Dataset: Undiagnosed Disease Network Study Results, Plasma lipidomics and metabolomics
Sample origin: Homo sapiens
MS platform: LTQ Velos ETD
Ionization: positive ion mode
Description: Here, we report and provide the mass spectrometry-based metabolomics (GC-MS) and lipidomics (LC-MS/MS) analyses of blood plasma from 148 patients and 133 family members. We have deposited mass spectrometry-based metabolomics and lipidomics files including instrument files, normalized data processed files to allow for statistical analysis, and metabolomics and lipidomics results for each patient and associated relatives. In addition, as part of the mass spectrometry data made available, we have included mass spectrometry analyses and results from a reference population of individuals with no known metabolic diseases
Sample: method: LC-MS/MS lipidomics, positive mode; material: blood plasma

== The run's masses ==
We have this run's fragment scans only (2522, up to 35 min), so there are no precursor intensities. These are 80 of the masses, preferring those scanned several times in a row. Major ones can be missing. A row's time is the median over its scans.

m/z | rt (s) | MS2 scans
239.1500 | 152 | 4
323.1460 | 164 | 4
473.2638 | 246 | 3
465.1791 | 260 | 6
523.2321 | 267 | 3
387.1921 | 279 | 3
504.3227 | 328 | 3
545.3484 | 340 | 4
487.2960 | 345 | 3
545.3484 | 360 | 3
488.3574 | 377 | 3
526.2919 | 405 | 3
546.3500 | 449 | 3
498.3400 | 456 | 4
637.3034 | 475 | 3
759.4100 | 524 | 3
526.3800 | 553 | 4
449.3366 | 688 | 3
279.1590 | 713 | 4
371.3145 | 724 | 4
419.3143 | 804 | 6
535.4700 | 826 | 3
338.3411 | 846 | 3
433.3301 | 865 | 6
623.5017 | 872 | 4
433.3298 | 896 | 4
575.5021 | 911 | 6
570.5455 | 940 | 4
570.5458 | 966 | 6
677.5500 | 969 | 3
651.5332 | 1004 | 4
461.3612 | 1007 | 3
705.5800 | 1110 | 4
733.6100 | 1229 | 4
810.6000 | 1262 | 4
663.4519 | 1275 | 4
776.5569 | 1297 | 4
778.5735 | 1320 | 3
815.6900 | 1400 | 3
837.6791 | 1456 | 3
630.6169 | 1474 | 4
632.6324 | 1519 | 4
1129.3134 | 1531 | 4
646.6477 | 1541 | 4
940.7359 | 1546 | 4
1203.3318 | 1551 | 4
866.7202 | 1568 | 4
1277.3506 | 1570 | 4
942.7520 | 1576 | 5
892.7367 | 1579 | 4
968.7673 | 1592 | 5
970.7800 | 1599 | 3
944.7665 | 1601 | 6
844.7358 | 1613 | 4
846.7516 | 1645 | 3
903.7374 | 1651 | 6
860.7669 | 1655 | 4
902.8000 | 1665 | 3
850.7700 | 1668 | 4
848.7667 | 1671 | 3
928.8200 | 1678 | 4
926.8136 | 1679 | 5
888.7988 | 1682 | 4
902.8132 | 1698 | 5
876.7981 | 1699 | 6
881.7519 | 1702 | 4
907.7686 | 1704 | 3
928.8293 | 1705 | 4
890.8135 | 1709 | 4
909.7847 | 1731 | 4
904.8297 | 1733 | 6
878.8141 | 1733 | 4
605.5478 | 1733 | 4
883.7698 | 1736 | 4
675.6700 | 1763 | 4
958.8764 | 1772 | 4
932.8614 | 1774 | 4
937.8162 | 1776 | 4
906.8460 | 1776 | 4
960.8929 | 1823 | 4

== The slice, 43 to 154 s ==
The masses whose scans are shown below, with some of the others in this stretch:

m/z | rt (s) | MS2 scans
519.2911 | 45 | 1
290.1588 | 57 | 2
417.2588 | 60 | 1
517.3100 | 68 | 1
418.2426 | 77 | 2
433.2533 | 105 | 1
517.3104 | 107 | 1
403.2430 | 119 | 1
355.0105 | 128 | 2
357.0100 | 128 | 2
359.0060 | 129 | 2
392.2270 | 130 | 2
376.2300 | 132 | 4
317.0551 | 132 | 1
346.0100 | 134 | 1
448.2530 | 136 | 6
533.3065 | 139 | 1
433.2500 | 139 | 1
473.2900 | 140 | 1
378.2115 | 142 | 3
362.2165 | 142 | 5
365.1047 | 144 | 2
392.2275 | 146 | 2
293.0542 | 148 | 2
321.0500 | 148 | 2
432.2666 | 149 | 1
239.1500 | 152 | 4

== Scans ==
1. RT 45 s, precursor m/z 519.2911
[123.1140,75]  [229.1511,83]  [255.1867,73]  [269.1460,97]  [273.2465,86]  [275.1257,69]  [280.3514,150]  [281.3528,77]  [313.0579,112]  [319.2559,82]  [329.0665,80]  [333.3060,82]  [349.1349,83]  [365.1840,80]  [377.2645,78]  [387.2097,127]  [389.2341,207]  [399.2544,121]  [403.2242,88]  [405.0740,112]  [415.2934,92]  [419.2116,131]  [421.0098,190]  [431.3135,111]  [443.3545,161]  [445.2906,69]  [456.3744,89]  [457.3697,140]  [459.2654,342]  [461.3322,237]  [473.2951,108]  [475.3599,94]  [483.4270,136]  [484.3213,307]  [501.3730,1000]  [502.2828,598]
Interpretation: Tentative composition C27H44NaO8+. Much of the strong signal is not assigned to this ion.

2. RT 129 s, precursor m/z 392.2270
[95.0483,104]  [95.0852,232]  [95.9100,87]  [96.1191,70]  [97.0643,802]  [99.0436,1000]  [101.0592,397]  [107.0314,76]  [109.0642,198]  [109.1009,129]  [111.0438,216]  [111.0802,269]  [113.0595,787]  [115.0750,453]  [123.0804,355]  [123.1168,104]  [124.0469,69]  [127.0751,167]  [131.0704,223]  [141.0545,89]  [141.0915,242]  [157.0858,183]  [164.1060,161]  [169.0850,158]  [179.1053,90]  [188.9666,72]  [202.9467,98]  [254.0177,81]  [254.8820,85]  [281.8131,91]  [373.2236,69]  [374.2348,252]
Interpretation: Tentative composition C18H34NO8+.
Peak assignments:
- 95.0483 = C6H7O+
- 95.0852 = C7H11+
- 97.0643 = C6H9O+
- 99.0436 = C5H7O2+
- 101.0592 = C5H9O2+
- 109.0642 = C7H9O+
- 109.1009 = C8H13+
- 111.0438 = C6H7O2+
- 111.0802 = C7H11O+
- 113.0595 = C6H9O2+
- 115.0750 = C6H11O2+
- 123.0804 = C8H11O+
- 123.1168 = C9H15+
- 127.0751 = C7H11O2+
- 131.0704 = C6H11O3+
- 141.0545 = C7H9O3+
- 141.0915 = C8H13O2+
- 157.0858 = C8H13O3+
- 164.1060 = C10H14NO+
- 169.0850 = C9H13O3+

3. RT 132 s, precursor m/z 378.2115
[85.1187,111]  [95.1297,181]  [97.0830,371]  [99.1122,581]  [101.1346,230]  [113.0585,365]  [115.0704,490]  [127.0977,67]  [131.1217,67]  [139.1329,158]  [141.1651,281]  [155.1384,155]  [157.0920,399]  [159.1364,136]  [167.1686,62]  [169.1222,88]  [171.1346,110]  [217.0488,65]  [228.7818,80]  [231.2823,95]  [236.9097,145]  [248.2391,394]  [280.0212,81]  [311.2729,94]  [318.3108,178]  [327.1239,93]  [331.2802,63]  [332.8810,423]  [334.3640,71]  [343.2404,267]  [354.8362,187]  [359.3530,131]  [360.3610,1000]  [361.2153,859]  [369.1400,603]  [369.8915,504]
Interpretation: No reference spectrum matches. No confident formula. Low-mass fragments fit 169.1222 C10H17O2+, 127.0977 C5H11N4+.

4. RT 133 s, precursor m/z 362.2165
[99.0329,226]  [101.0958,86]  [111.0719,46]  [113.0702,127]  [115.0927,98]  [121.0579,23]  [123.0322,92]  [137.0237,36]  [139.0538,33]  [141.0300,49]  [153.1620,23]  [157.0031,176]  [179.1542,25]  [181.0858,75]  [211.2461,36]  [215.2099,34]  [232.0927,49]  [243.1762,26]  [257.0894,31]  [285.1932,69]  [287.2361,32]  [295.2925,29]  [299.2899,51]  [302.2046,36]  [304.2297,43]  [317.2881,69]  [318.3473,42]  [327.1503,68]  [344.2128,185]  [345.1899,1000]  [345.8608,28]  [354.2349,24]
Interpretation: C17H32NO7+; most likely C17H28O7 as [M+NH4]+. No structure assigned. A better scan would help confirm this.
Peak assignments:
- 101.0958 = C6H13O+
- 181.0858 = C10H13O3+
- 345.1899 = C17H29O7+ (NH3 lost)

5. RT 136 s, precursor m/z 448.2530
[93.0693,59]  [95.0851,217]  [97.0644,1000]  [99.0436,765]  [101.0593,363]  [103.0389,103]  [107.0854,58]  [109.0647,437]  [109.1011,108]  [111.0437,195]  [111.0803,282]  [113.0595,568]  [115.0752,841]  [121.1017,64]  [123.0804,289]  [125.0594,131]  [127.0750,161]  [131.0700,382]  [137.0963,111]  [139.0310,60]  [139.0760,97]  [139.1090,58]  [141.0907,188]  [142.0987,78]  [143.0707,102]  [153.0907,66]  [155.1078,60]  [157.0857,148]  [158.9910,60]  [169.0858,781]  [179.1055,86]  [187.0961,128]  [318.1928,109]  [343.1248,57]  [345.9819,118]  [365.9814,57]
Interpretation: Tentative composition C21H38NO9+.
Peak assignments:
- 93.0693 = C7H9+
- 95.0851 = C7H11+
- 97.0644 = C6H9O+
- 99.0436 = C5H7O2+
- 101.0593 = C5H9O2+
- 103.0389 = C4H7O3+
- 107.0854 = C8H11+
- 109.0647 = C7H9O+
- 109.1011 = C8H13+
- 111.0437 = C6H7O2+
- 111.0803 = C7H11O+
- 113.0595 = C6H9O2+
- 115.0752 = C6H11O2+
- 121.1017 = C9H13+
- 123.0804 = C8H11O+
- 125.0594 = C7H9O2+
- 127.0750 = C7H11O2+
- 131.0700 = C6H11O3+
- 137.0963 = C9H13O+
- 139.0760 = C8H11O2+
- 141.0907 = C8H13O2+
- 143.0707 = C7H11O3+
- 153.0907 = C9H13O2+
- 157.0857 = C8H13O3+
- 169.0858 = C9H13O3+
- 179.1055 = C11H15O2+
- 187.0961 = C9H15O4+

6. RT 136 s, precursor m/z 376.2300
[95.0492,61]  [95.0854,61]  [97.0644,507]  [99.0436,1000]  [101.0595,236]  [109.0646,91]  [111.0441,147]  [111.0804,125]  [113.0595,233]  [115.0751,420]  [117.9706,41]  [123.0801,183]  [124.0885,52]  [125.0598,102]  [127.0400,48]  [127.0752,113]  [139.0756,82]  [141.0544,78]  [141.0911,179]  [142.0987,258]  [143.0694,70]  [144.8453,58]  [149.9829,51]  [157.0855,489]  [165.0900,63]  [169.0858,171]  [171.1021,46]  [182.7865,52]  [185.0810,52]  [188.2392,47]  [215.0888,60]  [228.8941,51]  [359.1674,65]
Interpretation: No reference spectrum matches. Ranked ion formulas (unconfirmed): C16H35NNaO7+ 0.77. Top candidate: [M+Na]+ of C16H35NO7. If C16H35NNaO7+: assigned ions: 215.0888 C8H16NaO5+, 185.0810 C9H13O4+, 171.1021 C9H15O3+, 169.0858 C9H13O3+, 165.0900 C10H13O2+, 157.0855 C8H13O3+, 143.0694 C7H11O3+, 141.0911 C8H13O2+, 141.0544 C7H9O3+, 139.0756 C8H11O2+, 127.0752 C7H11O2+, 125.0598 C7H9O2+, 123.0801 C8H11O+, 115.0751 C6H11O2+, 113.0595 C6H9O2+, 111.0804 C7H11O+, 111.0441 C6H7O2+, 109.0646 C7H9O+, 101.0595 C5H9O2+, 99.0436 C5H7O2+, 97.0644 C6H9O+, 95.0854 C7H11+, 95.0492 C6H7O+.

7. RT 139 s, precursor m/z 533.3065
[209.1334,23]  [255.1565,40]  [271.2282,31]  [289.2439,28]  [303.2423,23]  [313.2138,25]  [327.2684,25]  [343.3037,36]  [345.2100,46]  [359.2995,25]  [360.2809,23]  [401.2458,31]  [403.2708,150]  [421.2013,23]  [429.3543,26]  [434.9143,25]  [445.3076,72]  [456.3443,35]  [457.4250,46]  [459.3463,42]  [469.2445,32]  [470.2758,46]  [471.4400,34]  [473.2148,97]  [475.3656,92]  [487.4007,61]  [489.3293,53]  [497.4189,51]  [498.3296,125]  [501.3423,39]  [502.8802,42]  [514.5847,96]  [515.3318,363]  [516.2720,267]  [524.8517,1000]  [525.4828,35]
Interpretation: Tentative composition C30H45O8+. A better scan would help confirm this. Much of the strong signal is not assigned to this ion.

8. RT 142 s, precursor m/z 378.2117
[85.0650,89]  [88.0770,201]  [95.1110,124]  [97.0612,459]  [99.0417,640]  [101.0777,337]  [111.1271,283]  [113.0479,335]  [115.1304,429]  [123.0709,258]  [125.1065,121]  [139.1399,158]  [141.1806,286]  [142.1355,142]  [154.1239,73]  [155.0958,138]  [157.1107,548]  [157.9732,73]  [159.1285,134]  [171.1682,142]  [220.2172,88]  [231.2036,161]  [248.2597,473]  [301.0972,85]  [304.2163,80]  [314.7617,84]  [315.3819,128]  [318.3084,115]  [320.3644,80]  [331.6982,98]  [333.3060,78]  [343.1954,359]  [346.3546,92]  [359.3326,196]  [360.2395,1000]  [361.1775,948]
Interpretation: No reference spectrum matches. No confident formula. Low-mass fragments fit 125.1065 C7H13N2+, 85.0650 C5H9O+.

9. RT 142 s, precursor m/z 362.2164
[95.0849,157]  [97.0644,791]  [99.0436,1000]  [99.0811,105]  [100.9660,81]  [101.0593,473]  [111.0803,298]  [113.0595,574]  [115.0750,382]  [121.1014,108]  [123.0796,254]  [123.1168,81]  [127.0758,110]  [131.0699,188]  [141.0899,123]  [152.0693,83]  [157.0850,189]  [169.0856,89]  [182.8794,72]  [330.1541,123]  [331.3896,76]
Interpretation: C17H32NO7+; most likely C17H28O7 as [M+NH4]+. No structure assigned.
Peak assignments:
- 95.0849 = C7H11+
- 97.0644 = C6H9O+
- 99.0436 = C5H7O2+
- 99.0811 = C6H11O+
- 101.0593 = C5H9O2+
- 111.0803 = C7H11O+
- 113.0595 = C6H9O2+
- 115.0750 = C6H11O2+
- 121.1014 = C9H13+
- 123.0796 = C8H11O+
- 123.1168 = C9H15+
- 127.0758 = C7H11O2+
- 131.0699 = C6H11O3+
- 141.0899 = C8H13O2+
- 152.0693 = C8H10NO2+
- 157.0850 = C8H13O3+
- 169.0856 = C9H13O3+

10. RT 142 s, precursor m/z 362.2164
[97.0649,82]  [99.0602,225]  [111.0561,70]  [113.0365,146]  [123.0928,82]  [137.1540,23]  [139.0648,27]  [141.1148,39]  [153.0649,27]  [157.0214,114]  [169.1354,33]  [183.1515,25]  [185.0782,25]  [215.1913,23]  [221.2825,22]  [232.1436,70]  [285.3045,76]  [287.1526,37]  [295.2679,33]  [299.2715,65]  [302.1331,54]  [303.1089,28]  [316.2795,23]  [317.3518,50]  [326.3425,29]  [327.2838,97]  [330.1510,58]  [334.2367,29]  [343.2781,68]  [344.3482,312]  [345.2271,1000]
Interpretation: Composition C17H32NO7+; not identified further. A better scan would help confirm this. Much of the strong signal is not assigned to this ion.

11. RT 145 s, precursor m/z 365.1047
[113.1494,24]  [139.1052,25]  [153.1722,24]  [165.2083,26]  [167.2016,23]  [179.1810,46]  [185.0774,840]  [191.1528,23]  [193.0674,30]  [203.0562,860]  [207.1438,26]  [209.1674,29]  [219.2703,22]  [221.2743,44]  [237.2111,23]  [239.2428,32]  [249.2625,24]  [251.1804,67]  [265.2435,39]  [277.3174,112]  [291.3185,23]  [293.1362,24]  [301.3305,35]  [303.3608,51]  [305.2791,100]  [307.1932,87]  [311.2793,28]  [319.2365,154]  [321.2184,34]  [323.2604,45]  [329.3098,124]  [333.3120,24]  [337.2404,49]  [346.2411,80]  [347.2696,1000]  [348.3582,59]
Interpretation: Tentative composition C12H22NaO11+.

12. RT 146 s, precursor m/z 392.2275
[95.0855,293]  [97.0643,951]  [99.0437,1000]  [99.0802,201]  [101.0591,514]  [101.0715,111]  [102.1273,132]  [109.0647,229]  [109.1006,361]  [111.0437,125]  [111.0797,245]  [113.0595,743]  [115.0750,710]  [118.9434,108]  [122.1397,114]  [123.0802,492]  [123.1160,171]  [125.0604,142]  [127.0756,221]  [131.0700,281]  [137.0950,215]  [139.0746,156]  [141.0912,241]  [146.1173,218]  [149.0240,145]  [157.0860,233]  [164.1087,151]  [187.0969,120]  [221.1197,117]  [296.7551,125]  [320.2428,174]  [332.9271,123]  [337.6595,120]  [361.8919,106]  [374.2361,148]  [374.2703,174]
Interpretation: Tentative composition C18H34NO8+.
Peak assignments:
- 95.0855 = C7H11+
- 97.0643 = C6H9O+
- 99.0437 = C5H7O2+
- 99.0802 = C6H11O+
- 101.0591 = C5H9O2+
- 109.0647 = C7H9O+
- 109.1006 = C8H13+
- 111.0437 = C6H7O2+
- 111.0797 = C7H11O+
- 113.0595 = C6H9O2+
- 115.0750 = C6H11O2+
- 123.0802 = C8H11O+
- 123.1160 = C9H15+
- 125.0604 = C7H9O2+
- 127.0756 = C7H11O2+
- 131.0700 = C6H11O3+
- 137.0950 = C9H13O+
- 139.0746 = C8H11O2+
- 141.0912 = C8H13O2+
- 149.0240 = C8H5O3+
- 157.0860 = C8H13O3+
- 187.0969 = C9H15O4+
- 320.2428 = C16H34NO5+ (C2O3 lost)

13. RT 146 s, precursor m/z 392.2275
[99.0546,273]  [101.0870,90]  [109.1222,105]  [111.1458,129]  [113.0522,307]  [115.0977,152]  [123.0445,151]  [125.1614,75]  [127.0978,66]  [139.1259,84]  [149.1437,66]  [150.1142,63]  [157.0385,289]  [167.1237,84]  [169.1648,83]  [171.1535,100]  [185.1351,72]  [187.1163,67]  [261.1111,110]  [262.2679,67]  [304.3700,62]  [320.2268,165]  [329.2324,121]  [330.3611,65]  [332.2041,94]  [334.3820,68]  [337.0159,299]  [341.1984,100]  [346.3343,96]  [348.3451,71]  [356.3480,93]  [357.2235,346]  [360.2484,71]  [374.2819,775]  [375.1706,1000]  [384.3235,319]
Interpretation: Tentative composition C18H34NO8+. A better scan would help confirm this. Much of the strong signal is not assigned to this ion.

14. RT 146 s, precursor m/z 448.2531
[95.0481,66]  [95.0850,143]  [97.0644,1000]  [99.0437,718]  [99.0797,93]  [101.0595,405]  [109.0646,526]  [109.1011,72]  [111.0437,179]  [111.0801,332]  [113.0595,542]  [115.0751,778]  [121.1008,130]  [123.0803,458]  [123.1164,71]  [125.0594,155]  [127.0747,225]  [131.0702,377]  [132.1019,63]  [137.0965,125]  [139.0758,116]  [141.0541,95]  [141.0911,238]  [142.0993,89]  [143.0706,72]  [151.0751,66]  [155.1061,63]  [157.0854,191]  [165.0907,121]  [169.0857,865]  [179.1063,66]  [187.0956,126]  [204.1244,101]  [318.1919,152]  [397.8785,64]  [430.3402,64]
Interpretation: Tentative composition C21H38NO9+.
Peak assignments:
- 95.0481 = C6H7O+
- 95.0850 = C7H11+
- 97.0644 = C6H9O+
- 99.0437 = C5H7O2+
- 99.0797 = C6H11O+
- 101.0595 = C5H9O2+
- 109.0646 = C7H9O+
- 109.1011 = C8H13+
- 111.0437 = C6H7O2+
- 111.0801 = C7H11O+
- 113.0595 = C6H9O2+
- 115.0751 = C6H11O2+
- 121.1008 = C9H13+
- 123.0803 = C8H11O+
- 123.1164 = C9H15+
- 125.0594 = C7H9O2+
- 127.0747 = C7H11O2+
- 131.0702 = C6H11O3+
- 137.0965 = C9H13O+
- 139.0758 = C8H11O2+
- 141.0541 = C7H9O3+
- 141.0911 = C8H13O2+
- 143.0706 = C7H11O3+
- 151.0751 = C9H11O2+
- 155.1061 = C9H15O2+
- 157.0854 = C8H13O3+
- 165.0907 = C10H13O2+
- 169.0857 = C9H13O3+
- 179.1063 = C11H15O2+
- 187.0956 = C9H15O4+

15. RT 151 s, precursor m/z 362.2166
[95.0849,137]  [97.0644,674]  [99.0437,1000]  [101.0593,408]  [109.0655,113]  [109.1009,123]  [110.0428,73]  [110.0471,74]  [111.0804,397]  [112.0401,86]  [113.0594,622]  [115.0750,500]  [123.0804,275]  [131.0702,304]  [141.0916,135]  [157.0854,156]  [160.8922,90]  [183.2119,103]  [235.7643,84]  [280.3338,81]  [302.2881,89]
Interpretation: C17H32NO7+; most likely C17H28O7 as [M+NH4]+. No structure assigned.
Peak assignments:
- 95.0849 = C7H11+
- 97.0644 = C6H9O+
- 99.0437 = C5H7O2+
- 101.0593 = C5H9O2+
- 109.0655 = C7H9O+
- 109.1009 = C8H13+
- 111.0804 = C7H11O+
- 113.0594 = C6H9O2+
- 115.0750 = C6H11O2+
- 123.0804 = C8H11O+
- 131.0702 = C6H11O3+
- 141.0916 = C8H13O2+
- 157.0854 = C8H13O3+

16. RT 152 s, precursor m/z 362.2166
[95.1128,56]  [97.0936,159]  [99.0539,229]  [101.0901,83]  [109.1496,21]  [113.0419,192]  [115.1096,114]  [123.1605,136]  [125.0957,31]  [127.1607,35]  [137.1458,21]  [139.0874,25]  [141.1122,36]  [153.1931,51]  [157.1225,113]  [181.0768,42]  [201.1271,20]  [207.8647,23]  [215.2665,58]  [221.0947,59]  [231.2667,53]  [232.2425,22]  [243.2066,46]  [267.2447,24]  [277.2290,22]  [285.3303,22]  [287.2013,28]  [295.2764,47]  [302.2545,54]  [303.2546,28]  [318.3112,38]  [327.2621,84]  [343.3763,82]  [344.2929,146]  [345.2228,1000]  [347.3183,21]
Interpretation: Composition C17H32NO7+; not identified further. A better scan would help confirm this. Much of the strong signal is not assigned to this ion.

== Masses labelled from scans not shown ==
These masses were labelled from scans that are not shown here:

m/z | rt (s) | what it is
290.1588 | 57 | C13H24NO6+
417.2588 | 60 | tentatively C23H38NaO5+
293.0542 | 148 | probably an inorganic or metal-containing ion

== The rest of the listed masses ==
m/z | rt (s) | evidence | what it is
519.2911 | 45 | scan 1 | tentatively C27H44NaO8+ (the spectrum may be mixed)
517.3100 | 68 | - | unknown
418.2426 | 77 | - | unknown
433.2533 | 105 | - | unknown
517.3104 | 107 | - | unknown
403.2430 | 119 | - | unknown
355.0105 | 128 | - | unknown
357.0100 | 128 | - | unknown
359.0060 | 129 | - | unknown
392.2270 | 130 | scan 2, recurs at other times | tentatively C18H34NO8+ (perhaps background, or a peak's tail)
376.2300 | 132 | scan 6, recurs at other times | unknown (perhaps background, or a peak's tail)
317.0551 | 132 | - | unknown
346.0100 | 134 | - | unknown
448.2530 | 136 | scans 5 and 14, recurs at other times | tentatively C21H38NO9+ (perhaps background, or a peak's tail)
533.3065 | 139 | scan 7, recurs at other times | tentatively C30H45O8+ (the spectrum may be mixed) (perhaps background, or a peak's tail)
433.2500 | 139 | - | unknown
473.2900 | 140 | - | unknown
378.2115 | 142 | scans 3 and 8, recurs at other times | unknown (perhaps background, or a peak's tail)
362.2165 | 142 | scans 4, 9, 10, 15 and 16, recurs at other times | probably C17H28O7 [M+NH4]+ (perhaps background, or a peak's tail)
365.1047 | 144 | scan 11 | tentatively C12H22NaO11+
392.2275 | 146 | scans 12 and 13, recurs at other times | tentatively C18H34NO8+ (perhaps background, or a peak's tail)
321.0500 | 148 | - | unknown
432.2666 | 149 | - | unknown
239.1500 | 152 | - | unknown